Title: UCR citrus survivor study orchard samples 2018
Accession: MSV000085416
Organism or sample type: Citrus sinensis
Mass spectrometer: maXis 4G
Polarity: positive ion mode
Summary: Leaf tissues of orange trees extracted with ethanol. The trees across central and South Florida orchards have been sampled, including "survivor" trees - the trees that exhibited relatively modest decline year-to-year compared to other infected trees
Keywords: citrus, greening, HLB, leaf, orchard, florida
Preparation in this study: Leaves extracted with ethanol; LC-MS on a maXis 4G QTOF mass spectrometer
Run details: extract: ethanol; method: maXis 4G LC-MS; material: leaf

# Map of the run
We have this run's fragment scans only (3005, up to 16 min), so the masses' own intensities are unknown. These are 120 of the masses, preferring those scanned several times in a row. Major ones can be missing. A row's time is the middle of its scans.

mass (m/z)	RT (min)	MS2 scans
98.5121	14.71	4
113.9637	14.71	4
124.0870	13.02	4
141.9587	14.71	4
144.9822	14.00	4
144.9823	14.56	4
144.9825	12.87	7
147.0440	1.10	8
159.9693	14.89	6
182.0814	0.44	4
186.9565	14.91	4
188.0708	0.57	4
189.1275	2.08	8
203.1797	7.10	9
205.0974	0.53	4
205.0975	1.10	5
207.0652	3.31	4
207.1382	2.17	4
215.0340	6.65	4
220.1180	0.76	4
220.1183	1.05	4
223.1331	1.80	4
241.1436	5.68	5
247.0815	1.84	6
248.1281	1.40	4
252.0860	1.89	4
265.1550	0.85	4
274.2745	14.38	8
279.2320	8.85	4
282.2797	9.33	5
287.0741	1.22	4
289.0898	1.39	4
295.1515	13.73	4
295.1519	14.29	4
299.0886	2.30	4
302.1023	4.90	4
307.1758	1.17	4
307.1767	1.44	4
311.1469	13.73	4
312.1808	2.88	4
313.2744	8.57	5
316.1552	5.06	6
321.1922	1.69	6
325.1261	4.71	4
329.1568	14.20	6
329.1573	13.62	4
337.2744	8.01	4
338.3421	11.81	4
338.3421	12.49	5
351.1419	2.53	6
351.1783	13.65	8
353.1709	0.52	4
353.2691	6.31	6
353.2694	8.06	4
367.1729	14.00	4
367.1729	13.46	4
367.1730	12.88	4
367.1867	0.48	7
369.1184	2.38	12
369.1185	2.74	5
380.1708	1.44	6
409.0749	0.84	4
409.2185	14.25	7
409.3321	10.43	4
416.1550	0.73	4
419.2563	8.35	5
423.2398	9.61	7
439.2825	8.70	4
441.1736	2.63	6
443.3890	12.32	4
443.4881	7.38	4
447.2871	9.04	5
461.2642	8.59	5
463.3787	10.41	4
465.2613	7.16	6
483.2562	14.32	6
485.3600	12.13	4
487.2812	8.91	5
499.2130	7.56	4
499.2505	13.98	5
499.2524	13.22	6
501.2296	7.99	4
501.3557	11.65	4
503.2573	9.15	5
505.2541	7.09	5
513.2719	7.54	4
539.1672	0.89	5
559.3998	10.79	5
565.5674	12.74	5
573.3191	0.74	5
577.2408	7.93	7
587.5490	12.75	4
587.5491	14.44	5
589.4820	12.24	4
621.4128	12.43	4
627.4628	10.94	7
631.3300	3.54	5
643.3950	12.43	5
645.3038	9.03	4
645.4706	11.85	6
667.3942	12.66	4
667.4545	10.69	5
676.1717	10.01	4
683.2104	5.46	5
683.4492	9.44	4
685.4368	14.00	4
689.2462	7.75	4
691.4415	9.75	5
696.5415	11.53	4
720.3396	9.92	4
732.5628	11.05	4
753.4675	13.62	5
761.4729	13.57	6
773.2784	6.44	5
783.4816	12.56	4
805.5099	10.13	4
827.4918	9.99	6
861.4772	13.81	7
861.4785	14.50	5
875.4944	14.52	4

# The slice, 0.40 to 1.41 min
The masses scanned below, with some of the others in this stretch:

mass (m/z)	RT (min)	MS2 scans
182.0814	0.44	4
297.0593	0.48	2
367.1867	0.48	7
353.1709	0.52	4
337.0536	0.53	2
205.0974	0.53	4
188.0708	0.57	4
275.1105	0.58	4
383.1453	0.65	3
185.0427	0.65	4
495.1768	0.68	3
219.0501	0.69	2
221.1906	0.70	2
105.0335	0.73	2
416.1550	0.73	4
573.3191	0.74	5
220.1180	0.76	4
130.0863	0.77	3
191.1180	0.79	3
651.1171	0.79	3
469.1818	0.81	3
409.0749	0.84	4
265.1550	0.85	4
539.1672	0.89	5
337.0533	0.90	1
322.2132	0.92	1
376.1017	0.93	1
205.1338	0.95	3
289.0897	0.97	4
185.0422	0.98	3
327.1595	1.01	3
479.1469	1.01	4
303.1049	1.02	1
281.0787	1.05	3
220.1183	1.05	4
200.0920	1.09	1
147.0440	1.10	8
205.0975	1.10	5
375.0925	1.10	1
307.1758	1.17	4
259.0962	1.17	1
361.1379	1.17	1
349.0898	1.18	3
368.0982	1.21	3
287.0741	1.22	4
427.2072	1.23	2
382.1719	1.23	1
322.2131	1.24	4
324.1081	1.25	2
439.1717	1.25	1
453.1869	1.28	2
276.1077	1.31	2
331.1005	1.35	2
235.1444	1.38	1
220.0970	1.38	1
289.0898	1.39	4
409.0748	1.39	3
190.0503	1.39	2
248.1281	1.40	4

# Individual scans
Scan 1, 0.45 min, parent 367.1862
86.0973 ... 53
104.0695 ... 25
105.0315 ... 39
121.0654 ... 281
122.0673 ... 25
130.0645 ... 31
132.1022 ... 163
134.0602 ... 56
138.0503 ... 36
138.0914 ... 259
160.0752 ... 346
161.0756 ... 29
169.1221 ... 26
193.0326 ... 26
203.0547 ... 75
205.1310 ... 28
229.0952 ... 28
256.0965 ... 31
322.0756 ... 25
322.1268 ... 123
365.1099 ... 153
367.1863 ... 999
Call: Likely formula C18H26N2O6 ([M+H]+, ion C18H27N2O6+).
Peaks:
86.0973 = C5H12N+
121.0654 = C8H9O+
130.0645 = C9H8N+
132.1022 = C6H14NO2+
134.0602 = C8H8NO+
138.0914 = C8H12NO+
160.0752 = C10H10NO+
169.1221 = C10H17O2+
203.0547 = C8H11O6+
256.0965 = C15H14NO3+
367.1863 = C18H27N2O6+ precursor
Candidates for C18H26N2O6 [M+H]+, with the chance of each:
CN(C)CCc1c[nH]c2ccc(OC3OC(CO)C(O)C(O)C3O)cc12: 0.49
CN(C)CCc1c[nH]c2cc(OC3OC(CO)C(O)C(O)C3O)ccc12: 0.15
CN(C)CCc1c[nH]c2cccc(OC3(CO)OC(CO)C(O)C3O)c12: 0.04
not listed: 0.32

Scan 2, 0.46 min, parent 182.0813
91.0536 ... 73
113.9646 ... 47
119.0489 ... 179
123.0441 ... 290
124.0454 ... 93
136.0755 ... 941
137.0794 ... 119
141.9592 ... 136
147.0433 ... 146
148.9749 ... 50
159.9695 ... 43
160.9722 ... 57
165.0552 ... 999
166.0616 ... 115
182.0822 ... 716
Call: Tyrosine, NC(Cc1ccc(O)cc1)C(=O)O; C9H11NO3, [M+H]+. No standard was run. Class: Carboxylic acids and derivatives.
Peaks:
91.0536 = C7H7+ benzyl/tropylium
119.0489 = C8H7O+ (loss of CH5NO2)
123.0441 = C7H7O2+ (loss of C2H5NO)
136.0755 = C8H10NO+ tyrosine immonium
147.0433 = C9H7O2+ (loss of H2O + NH3)
165.0552 = C9H9O3+ (loss of NH3)
166.0616 = C9H10O3+•
182.0822 = C9H12NO3+ precursor
Candidates for C9H11NO3 [M+H]+, with the chance of each:
Tyrosine, NC(Cc1ccc(O)cc1)C(=O)O: 0.92
not listed: 0.08

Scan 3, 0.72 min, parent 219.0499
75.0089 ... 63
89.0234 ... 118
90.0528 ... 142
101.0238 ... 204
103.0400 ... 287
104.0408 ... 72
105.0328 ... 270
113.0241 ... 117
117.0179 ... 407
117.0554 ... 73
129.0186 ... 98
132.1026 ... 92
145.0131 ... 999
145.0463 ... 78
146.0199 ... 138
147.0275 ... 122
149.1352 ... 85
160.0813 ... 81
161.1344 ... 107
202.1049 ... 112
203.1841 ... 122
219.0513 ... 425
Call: Ion formula probably C8H11O7+. A better scan would help confirm this.
Peaks:
89.0234 = C3H5O3+
101.0238 = C4H5O3+
105.0328 = C7H5O+
113.0241 = C5H5O3+
117.0179 = C4H5O4+
117.0554 = C5H9O3+
129.0186 = C5H5O4+ (loss of C3H6O3)
145.0131 = C5H5O5+ (loss of C3H6O2)
219.0513 = C8H11O7+ precursor

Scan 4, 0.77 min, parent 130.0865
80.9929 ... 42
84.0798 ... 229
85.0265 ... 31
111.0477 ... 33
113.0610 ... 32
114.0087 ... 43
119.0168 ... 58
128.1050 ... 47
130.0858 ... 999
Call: Likely formula C6H11NO2 ([M+H]+, ion C6H12NO2+).

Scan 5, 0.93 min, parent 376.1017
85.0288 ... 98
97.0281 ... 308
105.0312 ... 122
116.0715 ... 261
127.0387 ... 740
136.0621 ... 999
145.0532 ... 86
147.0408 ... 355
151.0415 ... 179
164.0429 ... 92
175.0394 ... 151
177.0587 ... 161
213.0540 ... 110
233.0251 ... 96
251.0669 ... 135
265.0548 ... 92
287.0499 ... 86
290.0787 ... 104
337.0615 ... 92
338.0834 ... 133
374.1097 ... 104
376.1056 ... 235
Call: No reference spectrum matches. No formula scored well. By mass alone: 136.0621 C5H6N5+, 127.0387 C6H7O3+, 97.0281 C5H5O2+, 85.0288 C4H5O2+.

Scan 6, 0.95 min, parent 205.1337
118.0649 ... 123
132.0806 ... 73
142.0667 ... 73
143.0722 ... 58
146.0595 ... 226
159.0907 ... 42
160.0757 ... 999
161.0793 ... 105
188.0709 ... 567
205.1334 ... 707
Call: Likely formula C12H16N2O ([M+H]+, ion C12H17N2O+). Class: Indoles and derivatives.
Peaks:
118.0649 = C8H8N+ (loss of C4H9NO)
132.0806 = C9H10N+ (loss of C3H7NO)
146.0595 = C9H8NO+ (loss of C3H9N)
159.0907 = C10H11N2+ (loss of C2H6O)
160.0757 = C10H10NO+ (loss of C2H7N)
205.1334 = C12H17N2O+ precursor
Candidates for C12H16N2O [M+H]+, with the chance of each:
Psilocin, CN(C)CCc1c[nH]c2cccc(O)c12: 0.31
Bufotenine, CN(C)CCc1c[nH]c2ccc(O)cc12: 0.03
not listed: 0.66

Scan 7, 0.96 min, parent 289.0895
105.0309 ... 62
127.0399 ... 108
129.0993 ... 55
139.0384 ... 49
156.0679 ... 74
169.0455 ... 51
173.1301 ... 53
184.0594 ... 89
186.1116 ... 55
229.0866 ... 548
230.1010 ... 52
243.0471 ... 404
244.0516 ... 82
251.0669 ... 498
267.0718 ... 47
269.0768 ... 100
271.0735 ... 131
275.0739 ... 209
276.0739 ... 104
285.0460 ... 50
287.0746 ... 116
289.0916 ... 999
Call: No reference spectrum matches. No formula scored well. Mass differences fit C2H6O to 243.0471.

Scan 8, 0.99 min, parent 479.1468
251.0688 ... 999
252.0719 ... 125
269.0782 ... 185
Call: The ion is C28H24NaO6+.

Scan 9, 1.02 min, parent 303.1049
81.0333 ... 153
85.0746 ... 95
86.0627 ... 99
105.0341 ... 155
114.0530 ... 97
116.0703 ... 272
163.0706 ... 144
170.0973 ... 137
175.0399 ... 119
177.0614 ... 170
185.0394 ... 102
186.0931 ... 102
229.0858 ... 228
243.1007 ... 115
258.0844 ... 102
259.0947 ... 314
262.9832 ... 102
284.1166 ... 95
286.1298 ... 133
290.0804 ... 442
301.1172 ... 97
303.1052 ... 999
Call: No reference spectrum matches. No formula scored well. Mass differences fit CH3NO to 258.0844. By mass alone: 116.0703 C5H10NO2+, 81.0333 C5H5O+.

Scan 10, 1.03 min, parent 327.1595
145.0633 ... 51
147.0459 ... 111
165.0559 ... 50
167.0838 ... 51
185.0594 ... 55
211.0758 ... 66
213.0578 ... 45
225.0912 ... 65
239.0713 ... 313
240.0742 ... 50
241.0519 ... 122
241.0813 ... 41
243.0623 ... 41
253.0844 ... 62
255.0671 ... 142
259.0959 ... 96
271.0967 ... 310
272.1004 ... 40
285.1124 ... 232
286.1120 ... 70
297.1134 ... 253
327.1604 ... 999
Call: Likely formula C20H22O4 ([M+H]+, ion C20H23O4+).

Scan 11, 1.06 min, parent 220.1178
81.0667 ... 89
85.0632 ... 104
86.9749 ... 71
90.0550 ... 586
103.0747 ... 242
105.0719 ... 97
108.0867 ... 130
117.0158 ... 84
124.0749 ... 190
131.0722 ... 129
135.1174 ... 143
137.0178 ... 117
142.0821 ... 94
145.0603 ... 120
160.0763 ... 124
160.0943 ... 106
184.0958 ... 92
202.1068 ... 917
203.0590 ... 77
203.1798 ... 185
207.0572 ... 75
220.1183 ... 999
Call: Tentatively pantothenic acid, CC(C)(CO)C(O)C(=O)NCCC(=O)O (C9H17NO5, [M+H]+).
Peaks:
90.0550 = C3H8NO2+
103.0747 = C5H11O2+
124.0749 = C7H10NO+
131.0722 = C9H9N+•
184.0958 = C9H14NO3+ (loss of 2 H2O)
202.1068 = C9H16NO4+ (loss of H2O)
220.1183 = C9H18NO5+ precursor
Candidates for C9H17NO5 [M+H]+, with the chance of each:
pantothenic acid, CC(C)(CO)C(O)C(=O)NCCC(=O)O: 0.58
not listed: 0.42

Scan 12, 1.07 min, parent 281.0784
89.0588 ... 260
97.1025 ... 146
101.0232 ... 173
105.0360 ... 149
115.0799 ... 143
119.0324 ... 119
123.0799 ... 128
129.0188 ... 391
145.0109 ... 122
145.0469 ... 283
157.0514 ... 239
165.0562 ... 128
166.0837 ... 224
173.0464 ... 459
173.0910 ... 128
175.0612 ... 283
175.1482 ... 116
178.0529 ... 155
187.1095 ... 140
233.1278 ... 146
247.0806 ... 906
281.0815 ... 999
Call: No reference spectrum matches. No formula scored well. By mass alone: 101.0232 C4H5O3+.

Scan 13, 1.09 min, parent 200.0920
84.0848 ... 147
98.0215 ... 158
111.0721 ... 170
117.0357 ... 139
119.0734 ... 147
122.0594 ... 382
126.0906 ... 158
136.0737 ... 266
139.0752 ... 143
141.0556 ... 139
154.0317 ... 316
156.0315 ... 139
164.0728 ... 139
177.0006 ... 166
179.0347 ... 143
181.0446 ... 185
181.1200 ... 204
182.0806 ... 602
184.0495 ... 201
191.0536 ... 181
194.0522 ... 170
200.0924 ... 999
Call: The ion is C9H14NO4+. Much of the strong signal is not assigned to this ion.

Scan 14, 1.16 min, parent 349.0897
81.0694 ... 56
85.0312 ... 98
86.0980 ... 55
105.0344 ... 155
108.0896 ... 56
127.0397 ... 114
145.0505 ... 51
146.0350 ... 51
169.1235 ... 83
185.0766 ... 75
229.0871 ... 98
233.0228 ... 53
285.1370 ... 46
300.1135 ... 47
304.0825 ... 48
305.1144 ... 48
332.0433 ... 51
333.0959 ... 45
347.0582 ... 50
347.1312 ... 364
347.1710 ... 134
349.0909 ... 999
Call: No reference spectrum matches. No formula scored well. By mass alone: 145.0505 C7H5N4+, 81.0694 C6H9+.

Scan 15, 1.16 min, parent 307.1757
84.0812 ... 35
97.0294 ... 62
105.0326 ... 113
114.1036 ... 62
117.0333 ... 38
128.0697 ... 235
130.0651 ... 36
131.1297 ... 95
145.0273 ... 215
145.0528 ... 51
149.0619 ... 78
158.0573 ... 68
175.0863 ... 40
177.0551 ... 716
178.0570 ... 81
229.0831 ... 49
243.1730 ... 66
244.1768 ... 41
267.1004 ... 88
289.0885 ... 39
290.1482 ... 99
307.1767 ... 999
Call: Likely formula C15H22N4O3 ([M+H]+, ion C15H23N4O3+). A better scan would help confirm this.
Peaks:
84.0812 = C5H10N+
105.0326 = C7H5O+
117.0333 = C8H5O+
128.0697 = C6H10NO2+
130.0651 = C9H8N+
131.1297 = C5H15N4+
175.0863 = C10H11N2O+
177.0551 = C10H9O3+
307.1767 = C15H23N4O3+ precursor
Candidates for C15H22N4O3 [M+H]+, with the chance of each:
Feruloyl agmatine, COc1cc(C=CC(=O)NCCCCNC(=N)N)ccc1O: 0.35
not listed: 0.65

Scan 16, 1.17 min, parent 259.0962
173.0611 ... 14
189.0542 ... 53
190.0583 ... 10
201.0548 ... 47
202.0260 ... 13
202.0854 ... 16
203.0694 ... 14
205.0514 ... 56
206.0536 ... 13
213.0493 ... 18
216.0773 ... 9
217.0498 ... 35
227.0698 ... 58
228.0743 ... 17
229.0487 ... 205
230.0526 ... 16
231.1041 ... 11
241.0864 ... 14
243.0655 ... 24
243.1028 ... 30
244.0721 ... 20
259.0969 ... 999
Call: Likely formula C15H14O4 ([M+H]+, ion C15H15O4+). Class: Coumarins and derivatives.
Peaks:
189.0542 = C11H9O3+ (loss of C4H6O)
201.0548 = C12H9O3+ (loss of C3H6O)
203.0694 = C12H11O3+ (loss of C3H4O)
217.0498 = C12H9O4+ (loss of C3H6)
227.0698 = C14H11O3+ (loss of CH4O)
229.0487 = C13H9O4+ (loss of C2H6)
241.0864 = C15H13O3+ (loss of H2O)
243.0655 = C14H11O4+ (loss of CH4)
259.0969 = C15H15O4+ precursor
Candidates for C15H14O4 [M+H]+, with the chance of each:
Xanthoxyletin, COc1c2c(cc3oc(=O)ccc13)OC(C)(C)C=C2: 0.24
5-Methoxyseselin, COc1cc2c(c3oc(=O)ccc13)C=CC(C)(C)O2: 0.07
not listed: 0.69

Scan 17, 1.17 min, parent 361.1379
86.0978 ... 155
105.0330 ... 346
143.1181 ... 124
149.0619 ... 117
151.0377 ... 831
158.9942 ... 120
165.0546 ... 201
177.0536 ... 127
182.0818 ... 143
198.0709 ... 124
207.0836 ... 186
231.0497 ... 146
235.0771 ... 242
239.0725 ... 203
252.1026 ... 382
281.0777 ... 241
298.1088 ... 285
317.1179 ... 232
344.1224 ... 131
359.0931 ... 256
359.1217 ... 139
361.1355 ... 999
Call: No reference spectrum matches. No formula scored well. By mass alone: 143.1181 C7H15N2O+.

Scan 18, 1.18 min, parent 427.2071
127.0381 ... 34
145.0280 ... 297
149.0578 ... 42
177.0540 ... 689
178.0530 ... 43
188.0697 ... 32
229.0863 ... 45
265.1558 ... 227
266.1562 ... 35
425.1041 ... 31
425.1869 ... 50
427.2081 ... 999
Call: Likely formula C20H30N2O8 ([M+H]+, ion C20H31N2O8+). A better scan would help confirm this.
Peaks:
127.0381 = C6H7O3+
145.0280 = C9H5O2+
177.0540 = C10H9O3+
188.0697 = C11H10NO2+
229.0863 = C14H13O3+
427.2081 = C20H31N2O8+ precursor
Candidates for C20H30N2O8 [M+H]+, with the chance of each:
COc1cc(C=CC(=O)NCCCCN)ccc1OC1OC(CO)C(O)C(O)C1O (in silico): 0.17
not listed: 0.83

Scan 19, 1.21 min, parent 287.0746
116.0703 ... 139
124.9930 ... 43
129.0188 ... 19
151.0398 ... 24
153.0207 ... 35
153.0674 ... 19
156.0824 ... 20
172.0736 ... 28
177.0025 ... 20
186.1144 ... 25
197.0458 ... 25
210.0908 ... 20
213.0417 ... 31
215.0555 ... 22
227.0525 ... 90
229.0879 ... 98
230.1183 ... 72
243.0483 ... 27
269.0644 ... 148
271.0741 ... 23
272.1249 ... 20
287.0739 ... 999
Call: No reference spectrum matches. No formula scored well. Mass differences fit H2O to 269.0644, C2H4O2 to 227.0525. By mass alone: 129.0188 C5H5O4+, 116.0703 C5H10NO2+.

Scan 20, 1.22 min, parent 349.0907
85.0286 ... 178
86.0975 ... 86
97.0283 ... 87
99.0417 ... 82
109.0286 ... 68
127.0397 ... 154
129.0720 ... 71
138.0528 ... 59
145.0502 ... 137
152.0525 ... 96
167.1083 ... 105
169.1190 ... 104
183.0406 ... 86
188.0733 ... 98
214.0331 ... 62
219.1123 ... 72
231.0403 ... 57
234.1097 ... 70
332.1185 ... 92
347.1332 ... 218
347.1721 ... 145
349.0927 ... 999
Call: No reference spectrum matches. No formula scored well. By mass alone: 109.0286 C6H5O2+, 97.0283 C5H5O2+, 85.0286 C4H5O2+.

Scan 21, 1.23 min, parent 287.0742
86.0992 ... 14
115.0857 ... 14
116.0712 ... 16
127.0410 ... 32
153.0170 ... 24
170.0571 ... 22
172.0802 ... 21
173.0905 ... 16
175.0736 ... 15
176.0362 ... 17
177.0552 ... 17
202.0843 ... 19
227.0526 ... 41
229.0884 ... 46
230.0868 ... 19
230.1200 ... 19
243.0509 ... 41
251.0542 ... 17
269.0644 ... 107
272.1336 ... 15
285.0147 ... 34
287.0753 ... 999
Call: Ion formula probably C10H16NaO8+.

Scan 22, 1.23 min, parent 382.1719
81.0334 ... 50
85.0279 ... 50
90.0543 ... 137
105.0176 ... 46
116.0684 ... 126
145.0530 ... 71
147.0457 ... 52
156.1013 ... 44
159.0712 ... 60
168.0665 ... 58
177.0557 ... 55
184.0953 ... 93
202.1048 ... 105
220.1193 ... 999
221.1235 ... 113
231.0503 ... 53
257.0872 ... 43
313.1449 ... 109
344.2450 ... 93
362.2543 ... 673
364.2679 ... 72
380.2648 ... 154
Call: The ion is C15H28NO10+. A better scan would help confirm this.

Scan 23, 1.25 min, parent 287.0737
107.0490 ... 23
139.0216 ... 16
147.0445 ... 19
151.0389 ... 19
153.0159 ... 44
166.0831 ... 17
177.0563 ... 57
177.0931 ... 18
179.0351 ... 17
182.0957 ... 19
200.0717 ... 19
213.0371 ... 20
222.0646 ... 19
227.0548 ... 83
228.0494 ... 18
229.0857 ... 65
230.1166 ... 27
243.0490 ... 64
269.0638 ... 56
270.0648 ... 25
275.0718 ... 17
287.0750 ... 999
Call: Ion formula probably C10H16NaO8+.

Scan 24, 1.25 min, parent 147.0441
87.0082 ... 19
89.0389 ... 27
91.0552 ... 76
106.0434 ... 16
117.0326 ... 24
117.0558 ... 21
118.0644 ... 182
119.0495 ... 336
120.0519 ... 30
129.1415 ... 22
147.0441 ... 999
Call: The ion is C9H7O2+. A better scan would help confirm this.
Peaks:
89.0389 = C7H5+ (loss of C2H2O2)
117.0326 = C8H5O+ (loss of CH2O)
119.0495 = C8H7O+ (loss of CO)
147.0441 = C9H7O2+ precursor

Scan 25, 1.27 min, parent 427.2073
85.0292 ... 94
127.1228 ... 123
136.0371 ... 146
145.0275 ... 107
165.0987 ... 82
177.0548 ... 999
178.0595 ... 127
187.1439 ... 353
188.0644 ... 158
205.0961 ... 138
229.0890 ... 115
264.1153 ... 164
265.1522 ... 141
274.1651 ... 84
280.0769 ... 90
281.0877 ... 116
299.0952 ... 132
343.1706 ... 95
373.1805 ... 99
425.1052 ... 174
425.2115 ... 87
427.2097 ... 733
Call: Likely formula C20H30N2O8 ([M+H]+, ion C20H31N2O8+). Class: Organooxygen compounds. A better scan would help confirm this.
Peaks:
85.0292 = C4H5O2+
127.1228 = C7H15N2+
145.0275 = C9H5O2+
177.0548 = C10H9O3+
187.1439 = C9H19N2O2+
205.0961 = C11H13N2O2+
229.0890 = C17H11N+•
264.1153 = C18H16O2+•
274.1651 = C13H24NO5+
427.2097 = C20H31N2O8+ precursor
Candidates for C20H30N2O8 [M+H]+, with the chance of each:
COc1cc(C=CC(=O)NCCCCN)ccc1OC1OC(CO)C(O)C(O)C1O (in silico): 0.21
not listed: 0.79

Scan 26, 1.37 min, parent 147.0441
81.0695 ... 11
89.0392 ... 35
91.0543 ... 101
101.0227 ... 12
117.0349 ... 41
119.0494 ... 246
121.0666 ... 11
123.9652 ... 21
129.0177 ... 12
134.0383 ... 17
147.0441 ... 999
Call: The ion is C9H7O2+. A better scan would help confirm this.
Peaks:
89.0392 = C7H5+ (loss of C2H2O2)
91.0543 = C7H7+ (loss of C2O2)
119.0494 = C8H7O+ (loss of CO)
147.0441 = C9H7O2+ precursor

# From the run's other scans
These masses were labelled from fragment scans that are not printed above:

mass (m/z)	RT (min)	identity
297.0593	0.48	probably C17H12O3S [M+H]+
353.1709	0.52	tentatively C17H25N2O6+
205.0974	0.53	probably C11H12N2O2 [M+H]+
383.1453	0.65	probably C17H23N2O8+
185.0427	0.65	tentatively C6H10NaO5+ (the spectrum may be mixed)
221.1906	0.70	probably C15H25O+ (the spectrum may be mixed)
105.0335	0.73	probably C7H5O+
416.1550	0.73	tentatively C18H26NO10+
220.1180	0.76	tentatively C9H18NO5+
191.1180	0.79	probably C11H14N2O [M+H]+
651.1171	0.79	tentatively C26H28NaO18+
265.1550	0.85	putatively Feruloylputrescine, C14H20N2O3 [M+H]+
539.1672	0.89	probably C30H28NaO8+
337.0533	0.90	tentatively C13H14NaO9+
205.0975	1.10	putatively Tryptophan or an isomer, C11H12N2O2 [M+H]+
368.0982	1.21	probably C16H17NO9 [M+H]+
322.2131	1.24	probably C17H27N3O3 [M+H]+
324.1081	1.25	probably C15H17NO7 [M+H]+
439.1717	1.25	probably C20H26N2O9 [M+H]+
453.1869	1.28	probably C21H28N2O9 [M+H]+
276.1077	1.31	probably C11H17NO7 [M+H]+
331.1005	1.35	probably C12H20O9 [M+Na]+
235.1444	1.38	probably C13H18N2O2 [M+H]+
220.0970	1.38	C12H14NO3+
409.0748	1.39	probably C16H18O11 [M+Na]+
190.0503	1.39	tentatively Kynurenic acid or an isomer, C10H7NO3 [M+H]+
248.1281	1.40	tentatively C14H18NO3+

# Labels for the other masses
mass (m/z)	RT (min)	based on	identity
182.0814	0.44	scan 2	Tyrosine, C9H11NO3 [M+H]+
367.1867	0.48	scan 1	probably C18H26N2O6 [M+H]+
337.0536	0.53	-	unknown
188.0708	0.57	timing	probably [M+H-NH3]+ of the molecule that gives 205.0974 (C11H12N2O2)
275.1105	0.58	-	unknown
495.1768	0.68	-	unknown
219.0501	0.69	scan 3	tentatively C8H11O7+
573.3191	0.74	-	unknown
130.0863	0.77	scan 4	probably C6H11NO2 [M+H]+
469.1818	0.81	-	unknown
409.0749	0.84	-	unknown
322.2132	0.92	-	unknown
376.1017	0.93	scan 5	unknown
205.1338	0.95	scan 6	probably C12H16N2O [M+H]+
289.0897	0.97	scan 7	unknown
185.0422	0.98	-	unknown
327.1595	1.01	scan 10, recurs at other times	probably C20H22O4 [M+H]+ (perhaps background, or a peak's tail)
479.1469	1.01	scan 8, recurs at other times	probably C28H24NaO6+ (perhaps background, or a peak's tail)
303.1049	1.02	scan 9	unknown
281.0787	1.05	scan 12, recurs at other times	unknown (perhaps background, or a peak's tail)
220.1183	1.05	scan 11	tentatively pantothenic acid, C9H17NO5 [M+H]+
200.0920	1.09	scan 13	probably C9H14NO4+ (the spectrum may be mixed)
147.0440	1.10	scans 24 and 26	probably C9H7O2+
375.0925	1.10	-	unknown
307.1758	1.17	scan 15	probably C15H22N4O3 [M+H]+
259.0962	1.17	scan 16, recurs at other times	probably C15H14O4 [M+H]+ (perhaps background, or a peak's tail)
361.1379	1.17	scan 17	unknown
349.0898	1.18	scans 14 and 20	unknown
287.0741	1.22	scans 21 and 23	tentatively C10H16NaO8+
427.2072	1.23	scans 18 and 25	probably C20H30N2O8 [M+H]+
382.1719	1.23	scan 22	probably C15H28NO10+
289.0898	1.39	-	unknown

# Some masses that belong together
- At 0.53 min, 2 masses probably come from one molecule, C11H12N2O2: 205.0974 [M+H]+ and 188.0708 [M+H-NH3]+.